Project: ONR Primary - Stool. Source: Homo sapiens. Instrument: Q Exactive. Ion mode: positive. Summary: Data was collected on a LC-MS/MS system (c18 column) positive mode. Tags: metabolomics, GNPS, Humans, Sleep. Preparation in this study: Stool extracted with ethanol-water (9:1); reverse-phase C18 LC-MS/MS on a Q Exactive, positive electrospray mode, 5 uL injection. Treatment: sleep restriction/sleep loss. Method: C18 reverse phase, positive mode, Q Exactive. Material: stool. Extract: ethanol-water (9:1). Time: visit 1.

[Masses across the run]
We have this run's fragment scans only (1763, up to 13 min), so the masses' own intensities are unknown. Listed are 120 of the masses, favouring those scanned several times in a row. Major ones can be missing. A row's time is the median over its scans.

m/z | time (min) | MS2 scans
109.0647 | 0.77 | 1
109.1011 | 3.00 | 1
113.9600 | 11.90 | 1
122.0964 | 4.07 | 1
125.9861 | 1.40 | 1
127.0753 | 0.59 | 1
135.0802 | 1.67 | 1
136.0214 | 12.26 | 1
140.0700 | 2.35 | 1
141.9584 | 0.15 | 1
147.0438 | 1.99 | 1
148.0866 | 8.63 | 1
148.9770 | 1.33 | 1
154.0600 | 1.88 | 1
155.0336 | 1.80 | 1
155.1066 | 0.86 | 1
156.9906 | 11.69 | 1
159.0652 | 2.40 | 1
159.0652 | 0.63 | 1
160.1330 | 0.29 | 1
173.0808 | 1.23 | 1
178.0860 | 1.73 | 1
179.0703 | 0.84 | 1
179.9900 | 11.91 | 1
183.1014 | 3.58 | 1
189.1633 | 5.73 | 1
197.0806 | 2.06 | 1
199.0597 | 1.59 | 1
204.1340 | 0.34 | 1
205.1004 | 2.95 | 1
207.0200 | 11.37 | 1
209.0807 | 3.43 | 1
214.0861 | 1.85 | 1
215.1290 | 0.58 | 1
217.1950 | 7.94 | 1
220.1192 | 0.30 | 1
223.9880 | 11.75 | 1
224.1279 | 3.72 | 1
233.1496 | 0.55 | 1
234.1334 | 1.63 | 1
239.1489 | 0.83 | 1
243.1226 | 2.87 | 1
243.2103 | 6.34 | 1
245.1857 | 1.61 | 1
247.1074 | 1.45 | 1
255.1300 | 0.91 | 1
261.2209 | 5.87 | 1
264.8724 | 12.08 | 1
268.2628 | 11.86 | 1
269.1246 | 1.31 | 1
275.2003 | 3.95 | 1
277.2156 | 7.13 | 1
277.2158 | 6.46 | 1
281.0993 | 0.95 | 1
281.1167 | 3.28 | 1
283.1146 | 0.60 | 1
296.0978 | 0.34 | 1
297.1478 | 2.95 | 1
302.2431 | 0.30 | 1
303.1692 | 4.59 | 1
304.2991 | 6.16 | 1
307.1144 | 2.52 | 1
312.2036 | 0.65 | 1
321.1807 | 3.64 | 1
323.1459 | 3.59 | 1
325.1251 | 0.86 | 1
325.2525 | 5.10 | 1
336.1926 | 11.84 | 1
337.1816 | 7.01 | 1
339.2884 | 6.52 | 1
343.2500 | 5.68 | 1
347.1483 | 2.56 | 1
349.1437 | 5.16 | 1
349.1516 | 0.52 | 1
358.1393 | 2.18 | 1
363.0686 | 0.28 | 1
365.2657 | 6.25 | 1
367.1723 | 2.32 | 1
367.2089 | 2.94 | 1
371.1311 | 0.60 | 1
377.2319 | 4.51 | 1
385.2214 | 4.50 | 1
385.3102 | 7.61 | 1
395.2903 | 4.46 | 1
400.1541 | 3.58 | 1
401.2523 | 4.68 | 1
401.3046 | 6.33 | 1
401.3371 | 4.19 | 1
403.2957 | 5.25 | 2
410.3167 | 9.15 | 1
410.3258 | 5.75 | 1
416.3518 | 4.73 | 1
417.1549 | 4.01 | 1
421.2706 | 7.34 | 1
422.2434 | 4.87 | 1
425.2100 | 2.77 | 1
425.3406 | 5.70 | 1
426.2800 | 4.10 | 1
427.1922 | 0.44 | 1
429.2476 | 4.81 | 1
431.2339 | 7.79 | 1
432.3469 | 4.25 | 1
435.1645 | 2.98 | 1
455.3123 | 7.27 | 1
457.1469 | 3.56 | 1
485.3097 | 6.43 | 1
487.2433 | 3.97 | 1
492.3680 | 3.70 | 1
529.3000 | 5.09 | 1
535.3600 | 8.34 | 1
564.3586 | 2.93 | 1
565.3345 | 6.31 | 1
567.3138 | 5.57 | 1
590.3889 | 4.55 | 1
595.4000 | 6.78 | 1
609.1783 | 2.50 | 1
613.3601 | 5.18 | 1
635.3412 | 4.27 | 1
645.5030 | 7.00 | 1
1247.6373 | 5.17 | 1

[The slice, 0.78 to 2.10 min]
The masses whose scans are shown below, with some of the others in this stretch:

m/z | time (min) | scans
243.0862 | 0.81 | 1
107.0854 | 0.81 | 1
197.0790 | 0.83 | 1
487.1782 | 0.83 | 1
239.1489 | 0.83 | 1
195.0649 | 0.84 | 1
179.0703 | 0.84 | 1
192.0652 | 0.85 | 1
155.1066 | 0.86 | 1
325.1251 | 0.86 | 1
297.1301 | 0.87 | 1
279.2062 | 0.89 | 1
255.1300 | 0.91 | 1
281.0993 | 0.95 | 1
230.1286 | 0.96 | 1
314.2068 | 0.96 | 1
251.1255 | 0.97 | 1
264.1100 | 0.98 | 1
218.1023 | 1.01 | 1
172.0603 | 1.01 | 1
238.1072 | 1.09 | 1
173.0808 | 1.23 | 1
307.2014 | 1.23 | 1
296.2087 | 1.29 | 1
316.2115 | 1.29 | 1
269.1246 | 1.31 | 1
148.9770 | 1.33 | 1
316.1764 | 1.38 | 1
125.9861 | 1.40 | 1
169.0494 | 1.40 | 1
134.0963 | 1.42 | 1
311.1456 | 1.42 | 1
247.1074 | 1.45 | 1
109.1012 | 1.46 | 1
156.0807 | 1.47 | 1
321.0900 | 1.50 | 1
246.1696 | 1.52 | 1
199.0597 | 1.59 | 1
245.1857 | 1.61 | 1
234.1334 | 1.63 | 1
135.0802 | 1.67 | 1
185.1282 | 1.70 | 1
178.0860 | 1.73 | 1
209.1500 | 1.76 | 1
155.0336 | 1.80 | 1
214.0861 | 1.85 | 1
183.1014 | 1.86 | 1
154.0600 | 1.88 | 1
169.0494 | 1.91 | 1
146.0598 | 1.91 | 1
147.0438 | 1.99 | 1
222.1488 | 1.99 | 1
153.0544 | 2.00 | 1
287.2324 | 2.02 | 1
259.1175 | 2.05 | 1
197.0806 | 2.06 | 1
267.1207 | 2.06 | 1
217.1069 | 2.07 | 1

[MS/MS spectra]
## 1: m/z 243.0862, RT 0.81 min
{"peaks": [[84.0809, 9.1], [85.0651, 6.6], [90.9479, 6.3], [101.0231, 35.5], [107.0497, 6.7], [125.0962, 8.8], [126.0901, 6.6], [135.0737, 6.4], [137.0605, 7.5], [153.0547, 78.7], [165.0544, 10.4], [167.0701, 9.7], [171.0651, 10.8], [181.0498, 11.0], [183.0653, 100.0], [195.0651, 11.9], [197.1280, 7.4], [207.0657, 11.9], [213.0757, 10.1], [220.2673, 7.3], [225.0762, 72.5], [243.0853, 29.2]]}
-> Ion C11H15O6+, likely [M+H]+ of C11H14O6; structure open. Confidence 0.73.
Peak formulas, by exact mass: m/z 85.0651 C5H9O+; m/z 101.0231 C4H5O3+; m/z 107.0497 C7H7O+; m/z 125.0962 C8H13O+; m/z 137.0605 C8H9O2+; m/z 153.0547 C8H9O3+ loss of C3H6O3; m/z 165.0544 C9H9O3+ loss of C2H6O3; m/z 167.0701 C9H11O3+ loss of C2H4O3; m/z 171.0651 C8H11O4+ loss of C3H4O2; m/z 181.0498 C9H9O4+ loss of C2H6O2; m/z 183.0653 C9H11O4+ loss of C2H4O2; m/z 195.0651 C10H11O4+ loss of CH4O2; m/z 207.0657 C11H11O4+ loss of 2 H2O; m/z 213.0757 C10H13O5+ loss of CH2O; m/z 225.0762 C11H13O5+ loss of H2O; m/z 243.0853 C11H15O6+ precursor

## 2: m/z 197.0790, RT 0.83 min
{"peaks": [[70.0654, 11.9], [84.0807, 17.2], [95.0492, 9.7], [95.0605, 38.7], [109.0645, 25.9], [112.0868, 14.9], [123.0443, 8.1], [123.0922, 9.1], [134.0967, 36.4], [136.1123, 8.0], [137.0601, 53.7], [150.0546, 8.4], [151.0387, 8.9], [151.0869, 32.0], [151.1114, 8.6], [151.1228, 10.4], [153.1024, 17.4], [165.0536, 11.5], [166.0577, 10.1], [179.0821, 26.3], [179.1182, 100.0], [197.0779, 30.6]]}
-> Neutral losses: CH4O to 165.0536. By mass alone: 151.0869 C8H11N2O+, 123.0922 C7H11N2+, 123.0443 C7H7O2+, 109.0645 C7H9O+, 95.0605 C5H7N2+, 95.0492 C6H7O+.

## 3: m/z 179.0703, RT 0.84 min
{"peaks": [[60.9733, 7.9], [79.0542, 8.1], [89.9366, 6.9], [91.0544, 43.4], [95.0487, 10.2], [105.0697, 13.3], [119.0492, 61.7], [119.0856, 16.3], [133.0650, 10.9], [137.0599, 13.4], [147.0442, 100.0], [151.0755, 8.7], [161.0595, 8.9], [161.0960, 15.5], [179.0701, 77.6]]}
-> The ion is C10H11O3+. Confidence 1.00.
Peak formulas, by exact mass: m/z 79.0542 C6H7+; m/z 91.0544 C7H7+ loss of C3H4O3; m/z 95.0487 C6H7O+ loss of C4H4O2; m/z 105.0697 C8H9+ loss of C2H2O3; m/z 119.0492 C8H7O+ loss of C2H4O2; m/z 133.0650 C9H9O+ loss of CH2O2; m/z 137.0599 C8H9O2+ loss of C2H2O; m/z 147.0442 C9H7O2+ loss of CH4O; m/z 151.0755 C9H11O2+ loss of CO; m/z 161.0595 C10H9O2+ loss of H2O; m/z 179.0701 C10H11O3+ precursor

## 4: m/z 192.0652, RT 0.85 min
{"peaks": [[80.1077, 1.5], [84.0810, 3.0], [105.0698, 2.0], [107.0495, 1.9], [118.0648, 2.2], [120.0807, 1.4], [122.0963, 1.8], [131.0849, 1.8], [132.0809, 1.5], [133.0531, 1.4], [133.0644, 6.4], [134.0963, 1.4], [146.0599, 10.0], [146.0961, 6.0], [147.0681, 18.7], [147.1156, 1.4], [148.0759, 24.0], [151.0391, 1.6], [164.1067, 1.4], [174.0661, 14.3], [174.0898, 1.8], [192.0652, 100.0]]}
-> Ion C10H10NO3+, likely [M+H]+ of C10H9NO3; structure open. Confidence 0.89.
Peak formulas, by exact mass: m/z 105.0698 C8H9+ loss of C2HNO3; m/z 107.0495 C7H7O+ loss of C3H3NO2; m/z 118.0648 C8H8N+ loss of C2H2O3; m/z 120.0807 C8H10N+ loss of C2O3; m/z 133.0644 C9H9O+ loss of CHNO2; m/z 146.0599 C9H8NO+ loss of CH2O2; m/z 147.0681 C9H9NO+•; m/z 148.0759 C9H10NO+ loss of CO2; m/z 151.0391 C8H7O3+ loss of C2H3N; m/z 192.0652 C10H10NO3+ precursor

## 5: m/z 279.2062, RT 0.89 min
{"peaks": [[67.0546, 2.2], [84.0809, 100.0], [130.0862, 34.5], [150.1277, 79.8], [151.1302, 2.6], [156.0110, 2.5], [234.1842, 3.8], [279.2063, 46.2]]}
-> The ion is C16H27N2O2+. Confidence 0.99. Likely class: Carboxylic acids and derivatives.
Peak formulas, by exact mass: m/z 84.0809 C5H10N+; m/z 130.0862 C6H12NO2+; m/z 150.1277 C10H16N+; m/z 279.2063 C16H27N2O2+ precursor

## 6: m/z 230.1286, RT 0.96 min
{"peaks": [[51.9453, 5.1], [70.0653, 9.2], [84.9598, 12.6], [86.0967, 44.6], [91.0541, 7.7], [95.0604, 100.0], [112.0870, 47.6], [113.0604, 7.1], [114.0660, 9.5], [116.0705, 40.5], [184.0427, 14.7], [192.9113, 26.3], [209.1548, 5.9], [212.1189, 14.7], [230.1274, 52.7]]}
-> Ion C13H16N3O+, likely [M+H]+ of C13H15N3O; structure open. Confidence 0.97.
Peak formulas, by exact mass: m/z 70.0653 C4H8N+; m/z 86.0967 C5H12N+; m/z 91.0541 C7H7+; m/z 95.0604 C5H7N2+; m/z 112.0870 C5H10N3+; m/z 114.0660 C4H8N3O+; m/z 212.1189 C13H14N3+ loss of H2O; m/z 230.1274 C13H16N3O+ precursor
Chance of each structure for C13H15N3O [M+H]+: N-[2-(1H-imidazol-5-yl)ethyl]-2-phenylacetamide, O=C(Cc1ccccc1)NCCc1cnc[nH]1: 0.42; N-[2-(1H-imidazol-2-yl)ethyl]-2-phenylacetamide, O=C(Cc1ccccc1)NCCc1ncc[nH]1: 0.04; not listed: 0.54

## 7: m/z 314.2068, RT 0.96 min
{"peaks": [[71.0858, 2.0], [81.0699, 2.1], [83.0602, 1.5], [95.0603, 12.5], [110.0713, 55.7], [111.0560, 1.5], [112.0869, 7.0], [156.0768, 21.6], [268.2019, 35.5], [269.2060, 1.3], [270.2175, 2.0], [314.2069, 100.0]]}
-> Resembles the [M+H]+ spectrum of a known compound (CCCCCC(CC)NC(Cc1cnc[nH]1)C(=O)O, m/z 268.2020); the precursor differs by +CH2O2. (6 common, 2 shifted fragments) So [M+H]+ of C15H27N3O4.
Peak formulas, by exact mass: m/z 71.0858 C5H11+; m/z 83.0602 C4H7N2+; m/z 95.0603 C5H7N2+; m/z 110.0713 C5H8N3+; m/z 112.0869 C5H10N3+; m/z 156.0768 C6H10N3O2+; m/z 268.2019 C14H26N3O2+ loss of CH2O2; m/z 270.2175 C14H28N3O2+ loss of CO2; m/z 314.2069 C15H28N3O4+ precursor

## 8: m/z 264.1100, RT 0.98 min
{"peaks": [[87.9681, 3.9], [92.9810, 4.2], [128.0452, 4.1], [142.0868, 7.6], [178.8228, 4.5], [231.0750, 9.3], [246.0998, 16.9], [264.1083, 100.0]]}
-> Neutral losses: H2O to 246.0998. By mass alone: 142.0868 C7H12NO2+.

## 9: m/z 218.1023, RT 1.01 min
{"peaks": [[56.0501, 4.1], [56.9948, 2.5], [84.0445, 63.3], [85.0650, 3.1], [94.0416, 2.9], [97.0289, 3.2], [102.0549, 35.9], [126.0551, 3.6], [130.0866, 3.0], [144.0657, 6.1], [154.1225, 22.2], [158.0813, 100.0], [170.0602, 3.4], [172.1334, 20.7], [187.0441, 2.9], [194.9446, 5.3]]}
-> [M+H]+ of C9H15NO5; best candidate, uncertain: 4-acetamido-5-ethoxy-5-oxopentanoic acid, CCOC(=O)C(CCC(=O)O)NC(C)=O. Confidence 0.61. Likely class: Carboxylic acids and derivatives.
Peak formulas, by exact mass: m/z 56.0501 C3H6N+; m/z 84.0445 C4H6NO+; m/z 102.0549 C4H8NO2+; m/z 144.0657 C6H10NO3+ loss of C3H6O2; m/z 158.0813 C7H12NO3+ loss of C2H4O2
Chance of each structure for C9H15NO5 [M+H]+: 4-acetamido-5-ethoxy-5-oxopentanoic acid, CCOC(=O)C(CCC(=O)O)NC(C)=O: 0.61; 2-(butanoylamino)pentanedioic acid, CCCC(=O)NC(CCC(=O)O)C(=O)O: 0.04; 2-acetamido-5-ethoxy-5-oxopentanoic acid, CCOC(=O)CCC(NC(C)=O)C(=O)O: 0.04; not listed: 0.31

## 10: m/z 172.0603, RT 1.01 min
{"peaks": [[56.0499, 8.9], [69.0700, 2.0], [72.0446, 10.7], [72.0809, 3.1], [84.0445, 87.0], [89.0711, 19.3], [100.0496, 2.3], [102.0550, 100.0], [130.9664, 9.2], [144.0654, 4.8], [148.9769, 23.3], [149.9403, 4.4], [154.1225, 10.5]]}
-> The ion is C7H10NO4+. Confidence 1.00. Likely class: Carboxylic acids and derivatives.
Peak formulas, by exact mass: m/z 56.0499 C3H6N+; m/z 72.0446 C3H6NO+; m/z 84.0445 C4H6NO+ loss of C3H4O3; m/z 102.0550 C4H8NO2+ loss of C3H2O2; m/z 144.0654 C6H10NO3+ loss of CO
Chance of each structure for C7H11NO5 [M+H-H2O]+: N-acetyl-dl-glutamic acid, CC(=O)NC(CCC(=O)O)C(=O)O: 0.10; not listed: 0.90

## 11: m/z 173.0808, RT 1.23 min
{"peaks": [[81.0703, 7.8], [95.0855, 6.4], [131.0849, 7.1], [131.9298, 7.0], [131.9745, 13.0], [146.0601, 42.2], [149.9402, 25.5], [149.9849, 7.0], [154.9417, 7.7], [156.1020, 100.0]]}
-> Best ion formula, uncertain: C8H13O4+. This ion alone may not settle the call. Much of the strong signal is not assigned to this ion.

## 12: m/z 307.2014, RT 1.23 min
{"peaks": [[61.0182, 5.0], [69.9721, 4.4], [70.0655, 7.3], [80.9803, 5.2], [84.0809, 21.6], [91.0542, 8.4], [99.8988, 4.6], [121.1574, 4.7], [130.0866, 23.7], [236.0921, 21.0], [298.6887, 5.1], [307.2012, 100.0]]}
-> Ion C17H27N2O3+, likely [M+H]+ of C17H26N2O3; structure open. Confidence 0.73.
Peak formulas, by exact mass: m/z 70.0655 C4H8N+; m/z 84.0809 C5H10N+; m/z 91.0542 C7H7+; m/z 130.0866 C6H12NO2+; m/z 307.2012 C17H27N2O3+ precursor

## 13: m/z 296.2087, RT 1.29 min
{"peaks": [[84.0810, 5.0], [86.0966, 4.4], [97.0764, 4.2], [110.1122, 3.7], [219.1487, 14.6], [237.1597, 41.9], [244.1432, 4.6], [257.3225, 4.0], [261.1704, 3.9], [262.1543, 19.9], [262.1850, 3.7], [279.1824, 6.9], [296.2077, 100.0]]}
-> Formula candidates: C14H26N5O2+, score 0.53. The first would be C14H25N5O2 as [M+H]+. If C14H26N5O2+: fragments: 279.1824 C14H23N4O2+, 261.1704 C14H21N4O+, 237.1597 C13H21N2O2+, 219.1487 C13H19N2O+, 97.0764 C5H9N2+, 86.0966 C5H12N+, 84.0810 C5H10N+. Neutral losses: NH3 to 279.1824.

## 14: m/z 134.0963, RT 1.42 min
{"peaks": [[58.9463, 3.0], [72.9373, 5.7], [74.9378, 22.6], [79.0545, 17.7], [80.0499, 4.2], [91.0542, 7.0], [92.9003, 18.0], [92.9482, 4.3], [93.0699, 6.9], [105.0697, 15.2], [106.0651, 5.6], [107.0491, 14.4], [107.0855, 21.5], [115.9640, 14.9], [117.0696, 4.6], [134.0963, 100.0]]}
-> The ion is C9H12N+.

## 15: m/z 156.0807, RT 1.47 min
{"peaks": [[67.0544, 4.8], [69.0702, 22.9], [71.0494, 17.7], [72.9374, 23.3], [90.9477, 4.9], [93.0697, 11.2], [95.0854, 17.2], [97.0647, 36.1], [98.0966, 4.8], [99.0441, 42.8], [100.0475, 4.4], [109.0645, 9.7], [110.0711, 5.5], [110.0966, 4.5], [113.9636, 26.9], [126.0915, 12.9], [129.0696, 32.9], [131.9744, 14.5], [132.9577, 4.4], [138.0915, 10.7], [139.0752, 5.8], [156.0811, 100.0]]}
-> Best ion formula, uncertain: C11H10N+. Possibly formed in the source.

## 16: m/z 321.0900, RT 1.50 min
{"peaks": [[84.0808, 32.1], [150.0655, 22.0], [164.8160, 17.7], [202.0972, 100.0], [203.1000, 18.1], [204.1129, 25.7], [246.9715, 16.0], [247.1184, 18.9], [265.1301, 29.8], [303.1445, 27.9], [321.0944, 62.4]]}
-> By mass alone: 84.0808 C5H10N+.

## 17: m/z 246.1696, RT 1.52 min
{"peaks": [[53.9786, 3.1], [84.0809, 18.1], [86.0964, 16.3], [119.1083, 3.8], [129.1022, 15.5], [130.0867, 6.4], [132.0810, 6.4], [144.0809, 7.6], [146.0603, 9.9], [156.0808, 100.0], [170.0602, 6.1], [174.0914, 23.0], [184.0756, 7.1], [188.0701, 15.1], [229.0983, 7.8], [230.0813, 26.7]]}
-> Best ion formula, uncertain: C12H24NO4+. Much of the strong signal is not assigned to this ion.

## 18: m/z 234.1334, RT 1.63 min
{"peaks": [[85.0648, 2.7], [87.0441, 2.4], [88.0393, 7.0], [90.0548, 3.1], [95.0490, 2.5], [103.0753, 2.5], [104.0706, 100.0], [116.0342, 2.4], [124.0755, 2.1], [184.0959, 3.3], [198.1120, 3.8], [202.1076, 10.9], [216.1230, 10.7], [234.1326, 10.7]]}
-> [M+H]+ of C10H19NO5; best candidate, uncertain: Methyl pantothenate, COC(=O)CCNC(=O)C(O)C(C)(C)CO. Confidence 0.63. Likely class: Carboxylic acids and derivatives.
Peak formulas, by exact mass: m/z 88.0393 C3H6NO2+; m/z 104.0706 C4H10NO2+; m/z 202.1076 C9H16NO4+ loss of CH4O; m/z 216.1230 C10H18NO4+ loss of H2O; m/z 234.1326 C10H20NO5+ precursor
Chance of each structure for C10H19NO5 [M+H]+: Methyl pantothenate, COC(=O)CCNC(=O)C(O)C(C)(C)CO: 0.63; not listed: 0.37

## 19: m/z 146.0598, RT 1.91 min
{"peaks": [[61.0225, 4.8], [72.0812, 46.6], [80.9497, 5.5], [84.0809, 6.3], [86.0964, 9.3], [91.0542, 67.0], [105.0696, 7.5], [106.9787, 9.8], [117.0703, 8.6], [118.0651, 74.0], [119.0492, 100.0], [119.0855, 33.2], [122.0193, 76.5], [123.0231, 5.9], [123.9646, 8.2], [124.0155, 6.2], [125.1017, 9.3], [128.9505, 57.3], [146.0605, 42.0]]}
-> The ion is C9H8NO+. A better scan would help confirm this. Confidence 0.98.
Peak formulas, by exact mass: m/z 91.0542 C7H7+ loss of C2HNO; m/z 118.0651 C8H8N+ loss of CO; m/z 119.0492 C8H7O+ loss of HCN; m/z 146.0605 C9H8NO+ precursor

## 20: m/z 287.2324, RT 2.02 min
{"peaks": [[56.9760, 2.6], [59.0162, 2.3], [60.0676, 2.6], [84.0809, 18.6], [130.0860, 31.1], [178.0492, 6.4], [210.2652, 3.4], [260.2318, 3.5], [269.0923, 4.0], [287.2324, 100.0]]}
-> Ion C15H31N2O3+, likely [M+H]+ of C15H30N2O3; structure open. Confidence 0.74. Likely class: Carboxylic acids and derivatives.
Peak formulas, by exact mass: m/z 84.0809 C5H10N+; m/z 130.0860 C6H12NO2+; m/z 287.2324 C15H31N2O3+ precursor
Chance of each structure for C15H30N2O3 [M+H]+: Lys-C9:0, CCCCCCCCC(=O)NC(CCCCN)C(=O)O (in silico): 0.14; not listed: 0.86

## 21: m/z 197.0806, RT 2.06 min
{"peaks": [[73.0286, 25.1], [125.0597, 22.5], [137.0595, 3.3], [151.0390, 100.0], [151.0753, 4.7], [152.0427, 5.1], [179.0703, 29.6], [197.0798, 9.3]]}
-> [M+H]+ of C10H12O4; best candidate, uncertain: beta-Hydroxypropiovanillone, COc1cc(C(=O)CCO)ccc1O. Confidence 0.58. Likely class: Organooxygen compounds.
Peak formulas, by exact mass: m/z 73.0286 C3H5O2+; m/z 125.0597 C7H9O2+ loss of C3H4O2; m/z 151.0390 C8H7O3+ loss of C2H6O; m/z 151.0753 C9H11O2+ loss of CH2O2; m/z 179.0703 C10H11O3+ loss of H2O; m/z 197.0798 C10H13O4+ precursor
Chance of each structure for C10H12O4 [M+H]+: beta-Hydroxypropiovanillone, COc1cc(C(=O)CCO)ccc1O: 0.58; 3-hydroxy-1-(3-hydroxy-4-methoxyphenyl)propan-1-one, COc1ccc(C(=O)CCO)cc1O: 0.03; not listed: 0.39

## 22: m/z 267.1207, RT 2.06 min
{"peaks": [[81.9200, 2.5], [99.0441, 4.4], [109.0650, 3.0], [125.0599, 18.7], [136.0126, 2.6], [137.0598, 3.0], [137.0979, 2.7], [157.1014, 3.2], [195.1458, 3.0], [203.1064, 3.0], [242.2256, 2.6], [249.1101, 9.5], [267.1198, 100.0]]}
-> Neutral losses: H2O to 249.1101. By mass alone: 157.1014 C12H13+, 125.0599 C7H9O2+, 109.0650 C7H9O+, 99.0441 C5H7O2+.

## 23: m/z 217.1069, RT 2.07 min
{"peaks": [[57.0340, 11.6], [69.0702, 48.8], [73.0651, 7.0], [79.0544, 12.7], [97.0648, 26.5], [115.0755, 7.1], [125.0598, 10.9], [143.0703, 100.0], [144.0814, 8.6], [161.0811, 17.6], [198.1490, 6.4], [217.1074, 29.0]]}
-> Best ion formula, uncertain: C10H17O5+. Confidence 0.59.
Peak formulas, by exact mass: m/z 57.0340 C3H5O+; m/z 69.0702 C5H9+; m/z 73.0651 C4H9O+; m/z 79.0544 C6H7+; m/z 97.0648 C6H9O+; m/z 115.0755 C6H11O2+; m/z 125.0598 C7H9O2+ loss of C3H8O3; m/z 143.0703 C7H11O3+ loss of C3H6O2; m/z 161.0811 C7H13O4+ loss of C3H4O; m/z 217.1074 C10H17O5+ precursor

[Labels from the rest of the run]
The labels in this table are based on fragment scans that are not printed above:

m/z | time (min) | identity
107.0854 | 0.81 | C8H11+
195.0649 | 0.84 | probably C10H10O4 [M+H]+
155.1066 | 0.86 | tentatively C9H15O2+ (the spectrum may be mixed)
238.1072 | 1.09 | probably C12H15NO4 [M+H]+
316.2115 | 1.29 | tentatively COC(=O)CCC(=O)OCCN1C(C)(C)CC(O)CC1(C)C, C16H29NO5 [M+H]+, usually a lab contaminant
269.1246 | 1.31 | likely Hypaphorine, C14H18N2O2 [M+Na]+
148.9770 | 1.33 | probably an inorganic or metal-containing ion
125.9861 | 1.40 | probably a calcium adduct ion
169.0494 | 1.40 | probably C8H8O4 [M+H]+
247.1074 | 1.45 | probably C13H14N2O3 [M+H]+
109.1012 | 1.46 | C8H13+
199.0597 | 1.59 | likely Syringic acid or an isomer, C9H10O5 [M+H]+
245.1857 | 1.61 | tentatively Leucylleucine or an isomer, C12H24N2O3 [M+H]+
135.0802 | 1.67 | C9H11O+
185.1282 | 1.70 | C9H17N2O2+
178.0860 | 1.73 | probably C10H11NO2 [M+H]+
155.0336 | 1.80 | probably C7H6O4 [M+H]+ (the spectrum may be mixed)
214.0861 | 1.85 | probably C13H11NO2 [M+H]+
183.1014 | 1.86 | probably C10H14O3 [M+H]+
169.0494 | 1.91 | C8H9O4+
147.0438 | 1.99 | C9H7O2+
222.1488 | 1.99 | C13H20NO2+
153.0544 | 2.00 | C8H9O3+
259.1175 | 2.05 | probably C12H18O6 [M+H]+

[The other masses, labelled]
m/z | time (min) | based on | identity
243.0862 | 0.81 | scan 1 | probably C11H14O6 [M+H]+
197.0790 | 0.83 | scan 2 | unknown
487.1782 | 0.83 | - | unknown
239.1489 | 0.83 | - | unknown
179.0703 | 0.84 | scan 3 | C10H11O3+
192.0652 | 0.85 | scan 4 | probably C10H9NO3 [M+H]+
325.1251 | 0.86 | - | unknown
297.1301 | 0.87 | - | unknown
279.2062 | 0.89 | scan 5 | C16H27N2O2+
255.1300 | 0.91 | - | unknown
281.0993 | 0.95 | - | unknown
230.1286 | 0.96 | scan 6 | probably C13H15N3O [M+H]+
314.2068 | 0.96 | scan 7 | probably C15H27N3O4 [M+H]+
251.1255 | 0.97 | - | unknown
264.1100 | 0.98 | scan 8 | unknown
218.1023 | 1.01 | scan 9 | tentatively 4-acetamido-5-ethoxy-5-oxopentanoic acid, C9H15NO5 [M+H]+
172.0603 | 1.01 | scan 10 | C7H10NO4+
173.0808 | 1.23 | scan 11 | tentatively C8H13O4+ (the spectrum may be mixed)
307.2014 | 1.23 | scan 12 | probably C17H26N2O3 [M+H]+
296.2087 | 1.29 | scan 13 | unknown
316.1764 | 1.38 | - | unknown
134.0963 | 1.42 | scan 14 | probably C9H12N+
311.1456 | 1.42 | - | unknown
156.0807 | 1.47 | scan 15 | tentatively C11H10N+
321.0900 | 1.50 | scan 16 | unknown
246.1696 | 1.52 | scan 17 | tentatively C12H24NO4+ (the spectrum may be mixed)
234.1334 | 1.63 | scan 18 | tentatively Methyl pantothenate, C10H19NO5 [M+H]+
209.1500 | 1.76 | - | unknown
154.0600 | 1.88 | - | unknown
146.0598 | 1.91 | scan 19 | probably C9H8NO+
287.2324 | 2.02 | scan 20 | probably C15H30N2O3 [M+H]+
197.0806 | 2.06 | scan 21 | tentatively beta-Hydroxypropiovanillone, C10H12O4 [M+H]+
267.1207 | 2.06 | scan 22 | unknown
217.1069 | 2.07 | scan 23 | tentatively C10H17O5+